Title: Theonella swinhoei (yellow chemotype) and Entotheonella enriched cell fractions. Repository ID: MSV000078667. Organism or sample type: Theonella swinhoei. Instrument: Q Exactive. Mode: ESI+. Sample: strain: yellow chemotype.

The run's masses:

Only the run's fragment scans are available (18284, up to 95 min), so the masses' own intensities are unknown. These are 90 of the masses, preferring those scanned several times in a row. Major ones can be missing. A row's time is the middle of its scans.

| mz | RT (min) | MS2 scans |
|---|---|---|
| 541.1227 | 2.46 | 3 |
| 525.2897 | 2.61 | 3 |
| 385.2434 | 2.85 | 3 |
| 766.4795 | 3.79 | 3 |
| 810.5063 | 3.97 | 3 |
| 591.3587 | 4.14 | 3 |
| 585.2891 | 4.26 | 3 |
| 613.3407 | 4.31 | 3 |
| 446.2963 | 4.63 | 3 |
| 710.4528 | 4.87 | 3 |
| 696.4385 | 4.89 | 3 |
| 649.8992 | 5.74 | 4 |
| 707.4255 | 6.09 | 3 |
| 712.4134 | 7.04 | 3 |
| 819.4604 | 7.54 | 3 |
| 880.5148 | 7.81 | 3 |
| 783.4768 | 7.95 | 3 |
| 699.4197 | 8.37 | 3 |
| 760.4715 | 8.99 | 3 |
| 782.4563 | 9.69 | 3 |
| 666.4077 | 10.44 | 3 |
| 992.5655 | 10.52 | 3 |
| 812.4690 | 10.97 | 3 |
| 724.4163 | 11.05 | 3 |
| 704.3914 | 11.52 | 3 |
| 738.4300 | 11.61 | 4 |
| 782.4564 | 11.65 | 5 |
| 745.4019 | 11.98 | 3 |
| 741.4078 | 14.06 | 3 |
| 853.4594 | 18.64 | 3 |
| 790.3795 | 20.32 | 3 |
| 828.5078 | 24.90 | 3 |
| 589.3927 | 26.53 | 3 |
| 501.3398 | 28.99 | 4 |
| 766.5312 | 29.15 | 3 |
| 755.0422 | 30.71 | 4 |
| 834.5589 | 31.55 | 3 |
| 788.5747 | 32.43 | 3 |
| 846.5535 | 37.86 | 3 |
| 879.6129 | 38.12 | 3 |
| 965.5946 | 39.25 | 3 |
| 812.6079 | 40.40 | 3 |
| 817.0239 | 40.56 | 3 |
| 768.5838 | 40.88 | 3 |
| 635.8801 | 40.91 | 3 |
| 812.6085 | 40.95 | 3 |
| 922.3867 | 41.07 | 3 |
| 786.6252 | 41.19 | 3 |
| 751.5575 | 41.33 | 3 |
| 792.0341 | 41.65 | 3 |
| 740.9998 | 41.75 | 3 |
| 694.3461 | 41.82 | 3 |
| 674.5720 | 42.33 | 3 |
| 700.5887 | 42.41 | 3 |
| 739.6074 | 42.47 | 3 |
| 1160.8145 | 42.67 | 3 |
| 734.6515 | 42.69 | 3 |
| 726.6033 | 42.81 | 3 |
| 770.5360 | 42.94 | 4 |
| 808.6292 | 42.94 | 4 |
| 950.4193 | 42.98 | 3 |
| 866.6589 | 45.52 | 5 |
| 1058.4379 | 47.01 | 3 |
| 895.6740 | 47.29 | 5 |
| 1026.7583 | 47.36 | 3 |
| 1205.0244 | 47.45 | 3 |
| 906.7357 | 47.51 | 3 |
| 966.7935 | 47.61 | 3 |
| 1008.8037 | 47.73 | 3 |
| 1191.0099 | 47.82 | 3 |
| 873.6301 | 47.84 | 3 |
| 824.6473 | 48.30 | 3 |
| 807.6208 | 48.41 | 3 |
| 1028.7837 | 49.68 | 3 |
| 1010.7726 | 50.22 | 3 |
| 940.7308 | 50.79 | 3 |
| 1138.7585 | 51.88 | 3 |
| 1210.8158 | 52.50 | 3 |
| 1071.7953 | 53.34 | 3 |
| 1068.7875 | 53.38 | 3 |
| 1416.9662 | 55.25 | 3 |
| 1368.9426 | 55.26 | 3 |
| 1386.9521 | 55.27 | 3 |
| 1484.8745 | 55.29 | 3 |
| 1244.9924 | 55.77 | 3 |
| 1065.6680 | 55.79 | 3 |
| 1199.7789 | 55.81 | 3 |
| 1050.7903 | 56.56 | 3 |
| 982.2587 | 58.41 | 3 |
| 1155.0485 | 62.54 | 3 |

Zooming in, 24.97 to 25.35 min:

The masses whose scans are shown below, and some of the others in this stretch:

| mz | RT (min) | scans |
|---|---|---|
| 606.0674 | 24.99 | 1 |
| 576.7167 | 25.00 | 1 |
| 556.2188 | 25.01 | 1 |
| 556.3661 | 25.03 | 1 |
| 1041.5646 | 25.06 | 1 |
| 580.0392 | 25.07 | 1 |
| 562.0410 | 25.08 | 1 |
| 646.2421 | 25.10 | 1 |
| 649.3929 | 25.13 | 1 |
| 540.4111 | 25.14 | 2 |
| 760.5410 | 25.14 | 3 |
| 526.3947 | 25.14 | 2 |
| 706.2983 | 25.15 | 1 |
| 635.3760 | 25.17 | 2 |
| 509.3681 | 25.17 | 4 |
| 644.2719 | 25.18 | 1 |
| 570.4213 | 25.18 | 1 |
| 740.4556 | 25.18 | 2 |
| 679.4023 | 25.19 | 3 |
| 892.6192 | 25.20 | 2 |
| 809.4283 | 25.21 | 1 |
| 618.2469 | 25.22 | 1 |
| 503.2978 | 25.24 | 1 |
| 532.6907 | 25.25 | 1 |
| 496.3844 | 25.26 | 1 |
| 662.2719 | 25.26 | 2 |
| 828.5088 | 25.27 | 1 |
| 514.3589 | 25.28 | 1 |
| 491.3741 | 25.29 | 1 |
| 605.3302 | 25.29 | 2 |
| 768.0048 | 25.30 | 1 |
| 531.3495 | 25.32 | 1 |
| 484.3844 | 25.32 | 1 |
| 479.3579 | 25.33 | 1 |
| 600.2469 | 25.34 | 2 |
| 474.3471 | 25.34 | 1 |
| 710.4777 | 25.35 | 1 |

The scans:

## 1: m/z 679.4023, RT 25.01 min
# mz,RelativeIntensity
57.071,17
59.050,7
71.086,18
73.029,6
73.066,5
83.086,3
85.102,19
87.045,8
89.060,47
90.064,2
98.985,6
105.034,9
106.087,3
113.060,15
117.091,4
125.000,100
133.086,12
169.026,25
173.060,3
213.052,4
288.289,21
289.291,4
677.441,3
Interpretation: [M+K]+ of C32H64O12; a weak lead is CCCCCCCCCCCC(=O)OCCOCCOCCOCCOCCOCCOCCOCCOCCOCCO or something close to it. Another ion of the same compound would help confirm this.

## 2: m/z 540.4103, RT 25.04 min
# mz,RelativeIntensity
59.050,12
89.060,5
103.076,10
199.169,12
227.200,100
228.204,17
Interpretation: Ion C27H58NO9+, likely [M+NH4]+ of C27H54O9; structure open. Likely class: Fatty Acyls.
Structure candidates for C27H54O9 [M+NH4]+, most likely first:
  CCCCCCCCCCCC(=O)OCCOCCOCCOCCOCCOCCOCCOC 54%
  not listed 46%

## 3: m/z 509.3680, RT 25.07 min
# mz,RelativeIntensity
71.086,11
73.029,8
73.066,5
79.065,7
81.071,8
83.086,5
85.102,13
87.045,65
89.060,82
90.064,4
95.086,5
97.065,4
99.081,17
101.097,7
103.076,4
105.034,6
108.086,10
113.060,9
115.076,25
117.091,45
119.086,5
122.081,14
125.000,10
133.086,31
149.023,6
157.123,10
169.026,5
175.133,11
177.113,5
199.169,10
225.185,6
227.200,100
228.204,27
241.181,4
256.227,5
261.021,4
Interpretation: Tentative composition C26H53O9+.

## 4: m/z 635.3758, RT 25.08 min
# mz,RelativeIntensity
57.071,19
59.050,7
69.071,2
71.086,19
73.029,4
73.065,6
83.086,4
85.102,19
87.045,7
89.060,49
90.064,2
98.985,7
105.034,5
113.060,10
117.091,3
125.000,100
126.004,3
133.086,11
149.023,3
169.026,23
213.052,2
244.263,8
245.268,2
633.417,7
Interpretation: [M+K]+ of C30H60O11; a weak lead is CCCCCCCCCCCC(=O)OCCOCCOCCOCCOCCOCCOCCOCCOCCO or something close to it. Another ion of the same compound would help confirm this.

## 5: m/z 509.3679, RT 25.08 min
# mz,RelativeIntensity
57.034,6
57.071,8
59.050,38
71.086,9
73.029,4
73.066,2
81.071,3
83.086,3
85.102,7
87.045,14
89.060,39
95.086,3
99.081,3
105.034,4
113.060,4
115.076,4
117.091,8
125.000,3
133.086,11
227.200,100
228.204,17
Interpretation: Tentative composition C26H53O9+.

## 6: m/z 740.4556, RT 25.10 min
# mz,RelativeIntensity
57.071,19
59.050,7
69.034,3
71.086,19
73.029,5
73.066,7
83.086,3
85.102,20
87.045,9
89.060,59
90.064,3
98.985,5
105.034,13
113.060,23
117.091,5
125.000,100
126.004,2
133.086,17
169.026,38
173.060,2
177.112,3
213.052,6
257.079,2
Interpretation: By mass alone: 89.060 C4H9O2+, 87.045 C4H7O2+, 85.102 C6H13+, 71.086 C5H11+, 57.071 C4H9+. Formula candidates: C37H67NNaO12+, score 0.08. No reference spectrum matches.

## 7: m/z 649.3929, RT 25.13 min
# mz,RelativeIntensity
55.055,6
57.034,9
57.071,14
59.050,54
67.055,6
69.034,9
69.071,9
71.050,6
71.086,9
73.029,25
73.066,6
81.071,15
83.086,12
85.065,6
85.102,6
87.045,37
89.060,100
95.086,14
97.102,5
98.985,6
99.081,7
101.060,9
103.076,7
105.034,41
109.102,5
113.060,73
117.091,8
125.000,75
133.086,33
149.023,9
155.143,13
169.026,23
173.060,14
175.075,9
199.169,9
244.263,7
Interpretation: Ion C31H62KO11+, likely [M+K]+ of C31H62O11; structure open. Another ion of the same compound would help confirm this.

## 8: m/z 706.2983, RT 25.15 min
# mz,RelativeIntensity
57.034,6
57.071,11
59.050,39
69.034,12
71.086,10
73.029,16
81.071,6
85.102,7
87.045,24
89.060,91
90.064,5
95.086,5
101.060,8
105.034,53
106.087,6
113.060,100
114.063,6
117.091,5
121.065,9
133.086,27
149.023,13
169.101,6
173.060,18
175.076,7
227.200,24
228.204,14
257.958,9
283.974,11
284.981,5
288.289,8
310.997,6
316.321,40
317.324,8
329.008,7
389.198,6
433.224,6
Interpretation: By mass alone: 89.060 C4H9O2+, 87.045 C4H7O2+, 73.029 C3H5O2+, 59.050 C3H7O+, 57.071 C4H9+. Formula: undetermined. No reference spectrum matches.

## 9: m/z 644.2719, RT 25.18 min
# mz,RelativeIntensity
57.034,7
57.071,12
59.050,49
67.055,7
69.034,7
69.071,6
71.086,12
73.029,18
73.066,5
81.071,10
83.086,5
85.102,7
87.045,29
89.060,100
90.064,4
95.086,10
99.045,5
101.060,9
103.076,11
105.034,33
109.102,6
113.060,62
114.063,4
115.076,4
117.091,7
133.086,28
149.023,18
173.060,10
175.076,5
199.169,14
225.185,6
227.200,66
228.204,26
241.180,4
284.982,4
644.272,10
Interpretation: By mass alone: 89.060 C4H9O2+, 87.045 C4H7O2+, 73.029 C3H5O2+, 59.050 C3H7O+, 57.071 C4H9+. Formula candidates: C26H46NO17+, score 0.11. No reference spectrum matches.

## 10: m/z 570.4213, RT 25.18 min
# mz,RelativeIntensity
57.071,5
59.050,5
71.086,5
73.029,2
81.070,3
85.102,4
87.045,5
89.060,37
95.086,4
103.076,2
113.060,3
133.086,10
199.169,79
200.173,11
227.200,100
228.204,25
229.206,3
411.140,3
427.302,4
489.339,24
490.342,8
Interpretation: Ion C28H60NO10+, likely [M+NH4]+ of C28H56O10; structure open.
Structure candidates for C28H56O10 [M+NH4]+, most likely first:
  CCCCCCCCCCCC(=O)OCCOCCOCCOCCOCCOCCOCCOCCO 33%
  not listed 67%

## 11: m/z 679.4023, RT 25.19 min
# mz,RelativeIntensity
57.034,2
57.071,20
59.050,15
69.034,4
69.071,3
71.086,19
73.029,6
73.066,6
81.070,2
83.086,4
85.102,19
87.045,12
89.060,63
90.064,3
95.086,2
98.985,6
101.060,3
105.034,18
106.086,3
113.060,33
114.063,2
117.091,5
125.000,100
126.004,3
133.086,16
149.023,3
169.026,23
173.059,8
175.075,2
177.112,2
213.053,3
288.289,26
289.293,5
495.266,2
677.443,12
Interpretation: By mass alone: 89.060 C4H9O2+, 85.102 C6H13+, 71.086 C5H11+, 59.050 C3H7O+, 57.071 C4H9+. Formula: undetermined. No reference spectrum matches.

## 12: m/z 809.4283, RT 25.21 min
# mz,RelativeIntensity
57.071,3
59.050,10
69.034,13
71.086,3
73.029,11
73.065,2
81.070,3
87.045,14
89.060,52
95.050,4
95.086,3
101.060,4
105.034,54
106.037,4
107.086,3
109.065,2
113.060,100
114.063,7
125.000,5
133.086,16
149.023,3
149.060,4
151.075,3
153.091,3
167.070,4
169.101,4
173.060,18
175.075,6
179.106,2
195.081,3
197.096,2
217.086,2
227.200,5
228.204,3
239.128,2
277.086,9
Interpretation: By mass alone: 89.060 C4H9O2+, 87.045 C4H7O2+, 73.029 C3H5O2+, 59.050 C3H7O+. Formula: undetermined. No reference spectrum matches.

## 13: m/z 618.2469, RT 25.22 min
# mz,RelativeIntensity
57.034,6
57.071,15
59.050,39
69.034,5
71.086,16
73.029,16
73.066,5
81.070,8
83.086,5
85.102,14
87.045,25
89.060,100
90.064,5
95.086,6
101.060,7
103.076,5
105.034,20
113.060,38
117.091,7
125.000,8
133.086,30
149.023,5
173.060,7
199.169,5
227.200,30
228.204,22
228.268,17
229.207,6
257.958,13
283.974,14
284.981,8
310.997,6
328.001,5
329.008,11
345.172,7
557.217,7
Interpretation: By mass alone: 89.060 C4H9O2+, 87.045 C4H7O2+, 73.029 C3H5O2+, 71.086 C5H11+, 59.050 C3H7O+. Formula: undetermined. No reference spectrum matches.

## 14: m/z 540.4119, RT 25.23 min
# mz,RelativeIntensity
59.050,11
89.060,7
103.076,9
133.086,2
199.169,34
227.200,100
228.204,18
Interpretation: Fragments: 227.200 C14H27O2+, 199.169 C12H23O2+. Ion C27H58NO9+, likely [M+NH4]+ of C27H54O9; structure open. Likely class: Fatty Acyls.
Structure candidates for C27H54O9 [M+NH4]+, most likely first:
  CCCCCCCCCCCC(=O)OCCOCCOCCOCCOCCOCCOCCOC 53%
  not listed 47%

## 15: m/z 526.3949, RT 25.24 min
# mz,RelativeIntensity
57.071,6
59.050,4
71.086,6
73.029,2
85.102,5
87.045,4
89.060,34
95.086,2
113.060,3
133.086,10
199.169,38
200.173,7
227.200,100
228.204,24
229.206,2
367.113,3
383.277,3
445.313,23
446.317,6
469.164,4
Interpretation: Ion C26H56NO9+, likely [M+NH4]+ of C26H52O9; structure open.
Structure candidates for C26H52O9 [M+NH4]+, most likely first:
  CCCCCCCCCCCC(=O)OCCOCCOCCOCCOCCOCCOCCO 55%
  not listed 45%

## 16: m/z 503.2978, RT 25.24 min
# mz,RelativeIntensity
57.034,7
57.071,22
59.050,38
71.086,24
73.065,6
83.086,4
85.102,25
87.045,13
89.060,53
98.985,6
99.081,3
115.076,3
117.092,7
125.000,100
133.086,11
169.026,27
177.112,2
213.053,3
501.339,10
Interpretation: [M+H]+ of C22H47O10P; a weak lead is CCCCCCCCCCOCCOCCOCCOCCOCCOCCOP(=O)(O)O or something close to it.
Structure candidates for C22H47O10P [M+H]+, most likely first:
  CCCCCCCCCCOCCOCCOCCOCCOCCOCCOP(=O)(O)O 35%
  not listed 65%

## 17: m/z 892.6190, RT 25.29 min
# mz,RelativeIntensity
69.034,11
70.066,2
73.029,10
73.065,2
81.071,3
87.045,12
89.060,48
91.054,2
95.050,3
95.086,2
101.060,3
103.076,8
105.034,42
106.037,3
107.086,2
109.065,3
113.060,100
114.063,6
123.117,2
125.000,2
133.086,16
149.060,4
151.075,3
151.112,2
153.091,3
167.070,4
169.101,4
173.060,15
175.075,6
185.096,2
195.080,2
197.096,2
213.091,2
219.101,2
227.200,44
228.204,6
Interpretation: [M+NH4]+ of C43H86O17; a weak lead is CCCCCCCCCCCC(=O)OCCOCCOCCOCCOCCOCCOCCOCCOCCOCCOCCOCCOCCOCCOCCOC or something close to it.

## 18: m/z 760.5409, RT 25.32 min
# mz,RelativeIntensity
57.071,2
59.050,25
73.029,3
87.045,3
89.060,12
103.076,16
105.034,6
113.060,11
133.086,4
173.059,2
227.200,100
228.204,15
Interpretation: [M+NH4]+ of C37H74O14; a weak lead is CCCCCCCCCCCC(=O)OCCOCCOCCOCCOCCOCCOCCOCCOCCOCCOCCOCCOC or something close to it. Likely class: Fatty Acyls.

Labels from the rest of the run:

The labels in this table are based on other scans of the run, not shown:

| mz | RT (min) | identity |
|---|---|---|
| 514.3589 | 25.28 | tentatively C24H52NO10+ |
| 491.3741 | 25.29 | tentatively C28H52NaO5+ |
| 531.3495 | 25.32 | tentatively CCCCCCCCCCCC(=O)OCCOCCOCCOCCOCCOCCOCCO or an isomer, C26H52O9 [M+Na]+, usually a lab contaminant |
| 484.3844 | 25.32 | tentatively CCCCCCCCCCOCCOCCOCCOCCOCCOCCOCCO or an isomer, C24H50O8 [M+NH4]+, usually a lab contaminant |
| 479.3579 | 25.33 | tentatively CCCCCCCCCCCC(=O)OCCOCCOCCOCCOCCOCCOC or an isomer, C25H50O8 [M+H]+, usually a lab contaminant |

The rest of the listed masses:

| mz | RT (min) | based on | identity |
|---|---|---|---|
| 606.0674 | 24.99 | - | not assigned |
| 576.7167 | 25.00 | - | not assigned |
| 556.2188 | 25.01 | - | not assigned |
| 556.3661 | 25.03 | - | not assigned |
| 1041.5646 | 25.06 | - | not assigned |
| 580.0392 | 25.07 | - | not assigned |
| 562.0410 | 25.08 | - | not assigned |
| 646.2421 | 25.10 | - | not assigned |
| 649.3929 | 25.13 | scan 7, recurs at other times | probably C31H62O11 [M+K]+ (perhaps background, or a peak's tail) |
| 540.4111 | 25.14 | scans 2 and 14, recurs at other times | probably C27H54O9 [M+NH4]+ (perhaps background, or a peak's tail) |
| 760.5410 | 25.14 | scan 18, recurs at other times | tentatively CCCCCCCCCCCC(=O)OCCOCCOCCOCCOCCOCCOCCOCCOCCOCCOCCOCCOC or an isomer, C37H74O14 [M+NH4]+, usually a lab contaminant (perhaps background, or a peak's tail) |
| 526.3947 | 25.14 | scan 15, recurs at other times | probably C26H52O9 [M+NH4]+ (perhaps background, or a peak's tail) |
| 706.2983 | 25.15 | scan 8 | not assigned |
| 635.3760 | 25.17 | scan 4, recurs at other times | tentatively CCCCCCCCCCCC(=O)OCCOCCOCCOCCOCCOCCOCCOCCOCCO or an isomer, C30H60O11 [M+K]+, usually a lab contaminant (perhaps background, or a peak's tail) |
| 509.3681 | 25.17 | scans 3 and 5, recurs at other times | tentatively C26H53O9+ (perhaps background, or a peak's tail) |
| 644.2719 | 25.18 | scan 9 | not assigned |
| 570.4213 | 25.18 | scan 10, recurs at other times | probably C28H56O10 [M+NH4]+ (perhaps background, or a peak's tail) |
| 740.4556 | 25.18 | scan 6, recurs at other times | not assigned (perhaps background, or a peak's tail) |
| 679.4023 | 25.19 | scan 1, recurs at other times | tentatively CCCCCCCCCCCC(=O)OCCOCCOCCOCCOCCOCCOCCOCCOCCOCCO or an isomer, C32H64O12 [M+K]+, usually a lab contaminant (perhaps background, or a peak's tail) |
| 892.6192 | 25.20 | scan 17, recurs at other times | tentatively CCCCCCCCCCCC(=O)OCCOCCOCCOCCOCCOCCOCCOCCOCCOCCOCCOCCOCCOCCOCCOC or an isomer, C43H86O17 [M+NH4]+, usually a lab contaminant (perhaps background, or a peak's tail) |
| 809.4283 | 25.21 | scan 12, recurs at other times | not assigned (perhaps background, or a peak's tail) |
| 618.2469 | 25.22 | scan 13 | not assigned |
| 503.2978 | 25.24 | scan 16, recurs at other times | tentatively CCCCCCCCCCOCCOCCOCCOCCOCCOCCOP(=O)(O)O or an isomer, C22H47O10P [M+H]+, usually a lab contaminant (perhaps background, or a peak's tail) |
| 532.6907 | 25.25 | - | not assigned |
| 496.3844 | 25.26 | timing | probably [M+NH4]+ of the molecule that gives 479.3579 (tentatively CCCCCCCCCCCC(=O)OCCOCCOCCOCCOCCOCCOC or an isomer), usually a lab contaminant |
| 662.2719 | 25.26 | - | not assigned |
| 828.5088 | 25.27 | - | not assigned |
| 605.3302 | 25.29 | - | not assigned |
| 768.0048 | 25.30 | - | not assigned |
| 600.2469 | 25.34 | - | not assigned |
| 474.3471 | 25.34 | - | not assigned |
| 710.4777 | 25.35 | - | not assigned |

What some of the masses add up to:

- At 25.33 min, 2 masses probably come from one molecule, tentatively CCCCCCCCCCCC(=O)OCCOCCOCCOCCOCCOCCOC or an isomer (C25H50O8), usually a lab contaminant: 479.3579 [M+H]+ and 496.3844 [M+NH4]+.